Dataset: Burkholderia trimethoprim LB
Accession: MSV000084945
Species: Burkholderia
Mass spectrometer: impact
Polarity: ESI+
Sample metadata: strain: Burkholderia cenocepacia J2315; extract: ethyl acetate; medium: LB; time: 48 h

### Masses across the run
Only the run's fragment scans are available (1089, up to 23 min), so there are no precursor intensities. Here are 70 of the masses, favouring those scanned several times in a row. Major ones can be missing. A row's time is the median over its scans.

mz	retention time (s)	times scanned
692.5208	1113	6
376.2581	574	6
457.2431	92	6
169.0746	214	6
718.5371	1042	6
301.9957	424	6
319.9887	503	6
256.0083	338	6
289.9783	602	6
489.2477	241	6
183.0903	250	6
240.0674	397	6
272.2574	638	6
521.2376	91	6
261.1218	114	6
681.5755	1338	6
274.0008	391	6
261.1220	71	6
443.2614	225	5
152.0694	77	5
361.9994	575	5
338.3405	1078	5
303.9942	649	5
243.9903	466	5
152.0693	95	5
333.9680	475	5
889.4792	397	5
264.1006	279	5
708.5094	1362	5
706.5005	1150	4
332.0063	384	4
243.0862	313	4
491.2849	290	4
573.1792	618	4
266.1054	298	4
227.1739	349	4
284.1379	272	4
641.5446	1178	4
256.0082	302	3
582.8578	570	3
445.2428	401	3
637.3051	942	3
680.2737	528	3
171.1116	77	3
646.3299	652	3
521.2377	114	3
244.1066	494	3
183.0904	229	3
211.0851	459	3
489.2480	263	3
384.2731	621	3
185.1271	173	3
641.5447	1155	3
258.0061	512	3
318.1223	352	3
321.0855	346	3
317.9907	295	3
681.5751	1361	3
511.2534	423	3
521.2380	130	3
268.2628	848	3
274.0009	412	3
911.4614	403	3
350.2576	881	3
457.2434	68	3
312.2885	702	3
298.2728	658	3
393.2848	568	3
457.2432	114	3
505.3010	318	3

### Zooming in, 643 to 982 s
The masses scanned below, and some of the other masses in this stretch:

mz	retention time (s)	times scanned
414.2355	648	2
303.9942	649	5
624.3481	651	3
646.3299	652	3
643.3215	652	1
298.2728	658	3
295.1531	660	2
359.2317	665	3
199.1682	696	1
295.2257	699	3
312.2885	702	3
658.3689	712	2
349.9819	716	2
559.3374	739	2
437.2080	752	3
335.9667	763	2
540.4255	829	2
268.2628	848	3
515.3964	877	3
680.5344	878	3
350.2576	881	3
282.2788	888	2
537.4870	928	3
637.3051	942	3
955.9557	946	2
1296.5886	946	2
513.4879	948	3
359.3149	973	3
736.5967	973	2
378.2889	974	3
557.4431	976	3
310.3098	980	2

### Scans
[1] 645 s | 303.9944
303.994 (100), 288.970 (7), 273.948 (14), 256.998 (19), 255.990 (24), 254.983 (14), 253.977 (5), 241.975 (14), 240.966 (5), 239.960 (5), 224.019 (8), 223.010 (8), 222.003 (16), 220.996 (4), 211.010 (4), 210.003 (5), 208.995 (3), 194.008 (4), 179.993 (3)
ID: Formula candidates: C10H10NO6S2+ 0.34. Neutral losses: CH4S to 255.990.

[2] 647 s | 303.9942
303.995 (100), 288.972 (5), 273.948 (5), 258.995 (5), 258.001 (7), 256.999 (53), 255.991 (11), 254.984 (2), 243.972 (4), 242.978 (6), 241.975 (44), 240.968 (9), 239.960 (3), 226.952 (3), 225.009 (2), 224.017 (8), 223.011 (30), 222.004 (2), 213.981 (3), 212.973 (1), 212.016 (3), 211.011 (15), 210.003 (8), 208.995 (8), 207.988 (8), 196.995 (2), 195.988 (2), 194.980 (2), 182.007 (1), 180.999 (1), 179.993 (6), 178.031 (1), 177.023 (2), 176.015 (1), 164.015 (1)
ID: Formula candidates: C10H10NO6S2+ 0.33. Neutral losses: CH4S to 255.991.

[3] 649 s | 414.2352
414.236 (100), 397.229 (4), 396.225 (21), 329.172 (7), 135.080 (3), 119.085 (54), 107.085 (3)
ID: Ion C21H33N3NaO4+, likely [M+Na]+ of C21H33N3O4; structure open. Another ion of the same compound would help confirm this.
Peaks:
- m/z 414.236 C21H33N3NaO4+ (precursor)
- m/z 396.225 C21H31N3NaO3+
- m/z 135.080 C9H11O+
- m/z 119.085 C9H11+
- m/z 107.085 C8H11+

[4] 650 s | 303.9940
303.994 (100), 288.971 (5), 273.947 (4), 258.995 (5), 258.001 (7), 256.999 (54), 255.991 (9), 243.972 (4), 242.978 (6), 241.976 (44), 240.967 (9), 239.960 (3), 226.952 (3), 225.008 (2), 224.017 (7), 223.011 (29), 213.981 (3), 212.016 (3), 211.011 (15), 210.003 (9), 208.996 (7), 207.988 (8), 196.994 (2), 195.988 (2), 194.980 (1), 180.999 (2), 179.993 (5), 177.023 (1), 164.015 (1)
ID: Formula candidates: C10H10NO6S2+ 0.49. Neutral losses: CH4S to 255.991.

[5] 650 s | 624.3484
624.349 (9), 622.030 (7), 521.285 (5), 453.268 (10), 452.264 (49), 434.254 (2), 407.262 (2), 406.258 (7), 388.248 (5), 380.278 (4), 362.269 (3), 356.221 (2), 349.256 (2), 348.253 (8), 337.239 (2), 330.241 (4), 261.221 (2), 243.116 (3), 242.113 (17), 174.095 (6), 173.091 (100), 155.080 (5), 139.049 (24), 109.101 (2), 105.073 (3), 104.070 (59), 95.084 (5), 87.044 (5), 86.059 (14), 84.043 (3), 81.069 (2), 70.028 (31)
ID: Small ions: 104.070 C4H10NO2+, 86.059 C4H8NO+, 70.028 C3H4NO+.

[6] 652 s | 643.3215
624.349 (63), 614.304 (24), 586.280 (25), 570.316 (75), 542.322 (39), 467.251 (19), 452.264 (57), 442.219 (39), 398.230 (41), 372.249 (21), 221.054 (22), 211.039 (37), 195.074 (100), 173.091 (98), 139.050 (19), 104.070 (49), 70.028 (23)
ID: Small ions: 104.070 C4H10NO2+, 70.028 C3H4NO+.

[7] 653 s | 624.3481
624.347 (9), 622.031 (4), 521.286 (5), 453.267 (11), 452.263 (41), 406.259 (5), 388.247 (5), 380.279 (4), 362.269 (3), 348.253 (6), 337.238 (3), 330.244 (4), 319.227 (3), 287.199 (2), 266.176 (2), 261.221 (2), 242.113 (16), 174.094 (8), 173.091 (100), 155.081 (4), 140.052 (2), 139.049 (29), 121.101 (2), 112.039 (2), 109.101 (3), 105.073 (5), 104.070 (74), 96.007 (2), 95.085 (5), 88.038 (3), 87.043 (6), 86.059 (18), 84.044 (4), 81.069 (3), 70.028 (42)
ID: Formula candidates: C34H51NNaO8+ 0.08. Small ions: 104.070 C4H10NO2+, 87.043 C4H7O2+, 86.059 C4H8NO+, 70.028 C3H4NO+.

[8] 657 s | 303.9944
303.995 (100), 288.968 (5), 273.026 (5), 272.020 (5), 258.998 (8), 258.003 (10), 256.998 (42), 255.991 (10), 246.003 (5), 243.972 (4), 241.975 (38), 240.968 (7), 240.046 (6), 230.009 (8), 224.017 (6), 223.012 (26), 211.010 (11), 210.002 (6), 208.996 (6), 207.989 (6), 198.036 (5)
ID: Formula candidates: C10H10NO6S2+ 0.15. Neutral losses: CH4S to 255.991, C2H4O2 to 243.972.

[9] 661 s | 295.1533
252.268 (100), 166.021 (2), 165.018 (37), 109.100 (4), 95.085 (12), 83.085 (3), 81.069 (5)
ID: Ion C16H23O5+, likely [M+H]+ of C16H22O5; structure open. Much of the strong signal is not assigned to this ion.

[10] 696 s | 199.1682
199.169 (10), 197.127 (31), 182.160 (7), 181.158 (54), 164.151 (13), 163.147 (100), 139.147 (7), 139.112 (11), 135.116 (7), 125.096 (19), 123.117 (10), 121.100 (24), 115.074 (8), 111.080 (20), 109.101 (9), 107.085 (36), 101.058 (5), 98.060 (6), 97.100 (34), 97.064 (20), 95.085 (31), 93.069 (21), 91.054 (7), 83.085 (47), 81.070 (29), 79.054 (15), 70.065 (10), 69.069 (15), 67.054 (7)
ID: Putatively 3-hydroxylauric acid (C12H24O3, [M+H-H2O]+): C(CCCCC)CCCC(O)CC(=O)O Lipid shorthand: FA 12:0;O. Chain isomers are possible.
Peaks:
- m/z 199.169 C12H23O2+ (precursor)
- m/z 181.158 C12H21O+
- m/z 163.147 C12H19+
- m/z 139.147 C10H19+
- m/z 139.112 C9H15O+
- m/z 135.116 C10H15+
- m/z 125.096 C8H13O+
- m/z 123.117 C9H15+
- m/z 121.100 C9H13+
- m/z 115.074 C6H11O2+
- m/z 111.080 C7H11O+
- m/z 109.101 C8H13+
- m/z 107.085 C8H11+
- m/z 101.058 C5H9O2+
- m/z 97.100 C7H13+
- m/z 97.064 C6H9O+
- m/z 95.085 C7H11+
- m/z 93.069 C7H9+
- m/z 91.054 C7H7+
- m/z 83.085 C6H11+
- m/z 81.070 C6H9+
- m/z 79.054 C6H7+

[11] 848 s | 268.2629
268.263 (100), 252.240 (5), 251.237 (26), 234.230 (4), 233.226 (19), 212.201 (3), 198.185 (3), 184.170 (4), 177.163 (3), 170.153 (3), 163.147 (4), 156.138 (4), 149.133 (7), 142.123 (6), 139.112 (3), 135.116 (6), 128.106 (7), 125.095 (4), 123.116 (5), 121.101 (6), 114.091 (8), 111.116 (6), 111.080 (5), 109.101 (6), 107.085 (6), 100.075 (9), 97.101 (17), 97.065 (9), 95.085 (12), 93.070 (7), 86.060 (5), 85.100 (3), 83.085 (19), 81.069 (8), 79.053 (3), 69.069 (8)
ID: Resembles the [M+H]+ spectrum of FA 18:1 amide (m/z 282.2791); the precursor differs by -CH2. Formula C17H33NO, [M+H]+. Probably one CH2 fewer (demethylated form or lower homolog); the site is not known. The scaffold is a hypothesis.
Peaks:
- m/z 268.263 C17H34NO+ (precursor)
- m/z 251.237 C17H31O+
- m/z 233.226 C17H29+
- m/z 156.138 C9H18NO+
- m/z 142.123 C8H16NO+
- m/z 139.112 C9H15O+
- m/z 135.116 C10H15+
- m/z 128.106 C7H14NO+
- m/z 125.095 C8H13O+
- m/z 123.116 C9H15+
- m/z 121.101 C9H13+
- m/z 114.091 C6H12NO+
- m/z 111.116 C8H15+
- m/z 111.080 C7H11O+
- m/z 109.101 C8H13+
- m/z 107.085 C8H11+
- m/z 100.075 C5H10NO+
- m/z 97.101 C7H13+
- m/z 97.065 C6H9O+
- m/z 95.085 C7H11+
- m/z 93.070 C7H9+
- m/z 86.060 C4H8NO+
- m/z 85.100 C6H13+
- m/z 83.085 C6H11+
- m/z 81.069 C6H9+
- m/z 79.053 C6H7+
- m/z 69.069 C5H9+

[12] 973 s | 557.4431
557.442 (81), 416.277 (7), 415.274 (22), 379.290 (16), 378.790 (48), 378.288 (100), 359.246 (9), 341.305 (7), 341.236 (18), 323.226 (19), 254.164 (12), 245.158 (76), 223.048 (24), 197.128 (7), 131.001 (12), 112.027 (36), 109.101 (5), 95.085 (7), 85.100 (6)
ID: Small ions: 109.101 C8H13+, 85.100 C6H13+.

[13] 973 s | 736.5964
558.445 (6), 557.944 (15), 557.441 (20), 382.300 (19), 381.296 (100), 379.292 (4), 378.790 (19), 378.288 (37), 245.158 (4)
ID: Formula candidates: C44H83NO5P+ 0.10.

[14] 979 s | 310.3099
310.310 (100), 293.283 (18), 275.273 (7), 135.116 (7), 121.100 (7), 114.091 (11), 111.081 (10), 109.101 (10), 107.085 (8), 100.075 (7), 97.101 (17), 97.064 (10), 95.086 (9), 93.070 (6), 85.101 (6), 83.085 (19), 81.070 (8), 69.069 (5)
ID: Ion C20H40NO+, likely [M+H]+ of C20H39NO; structure open.
Peaks:
- m/z 310.310 C20H40NO+ (precursor)
- m/z 293.283 C20H37O+
- m/z 275.273 C20H35+
- m/z 135.116 C10H15+
- m/z 121.100 C9H13+
- m/z 114.091 C6H12NO+
- m/z 111.081 C7H11O+
- m/z 109.101 C8H13+
- m/z 107.085 C8H11+
- m/z 100.075 C5H10NO+
- m/z 97.101 C7H13+
- m/z 97.064 C6H9O+
- m/z 95.086 C7H11+
- m/z 93.070 C7H9+
- m/z 85.101 C6H13+
- m/z 83.085 C6H11+
- m/z 81.070 C6H9+
- m/z 69.069 C5H9+

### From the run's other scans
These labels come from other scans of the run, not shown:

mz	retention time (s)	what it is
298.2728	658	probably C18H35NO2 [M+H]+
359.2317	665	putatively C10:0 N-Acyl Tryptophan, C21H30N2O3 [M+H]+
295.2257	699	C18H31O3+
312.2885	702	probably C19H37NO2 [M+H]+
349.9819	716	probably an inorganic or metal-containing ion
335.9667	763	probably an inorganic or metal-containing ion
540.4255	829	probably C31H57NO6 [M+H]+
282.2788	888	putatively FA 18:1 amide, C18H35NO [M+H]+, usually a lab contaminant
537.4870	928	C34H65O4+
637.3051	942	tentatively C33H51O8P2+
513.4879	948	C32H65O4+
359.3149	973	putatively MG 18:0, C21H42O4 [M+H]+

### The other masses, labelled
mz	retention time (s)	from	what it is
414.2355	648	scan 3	probably C21H33N3O4 [M+Na]+
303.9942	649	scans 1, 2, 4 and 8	not assigned
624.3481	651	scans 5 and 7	not assigned
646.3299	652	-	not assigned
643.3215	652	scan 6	not assigned
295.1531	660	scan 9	probably C16H22O5 [M+H]+ (the spectrum may be mixed)
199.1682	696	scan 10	putatively 3-hydroxylauric acid or an isomer, C12H24O3 [M+H-H2O]+
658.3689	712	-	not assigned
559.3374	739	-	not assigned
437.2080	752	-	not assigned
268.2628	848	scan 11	probably C17H33NO [M+H]+
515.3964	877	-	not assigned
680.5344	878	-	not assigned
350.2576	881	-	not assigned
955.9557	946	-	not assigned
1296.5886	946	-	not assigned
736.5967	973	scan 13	not assigned
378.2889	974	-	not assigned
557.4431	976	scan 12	not assigned
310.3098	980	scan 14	probably C20H39NO [M+H]+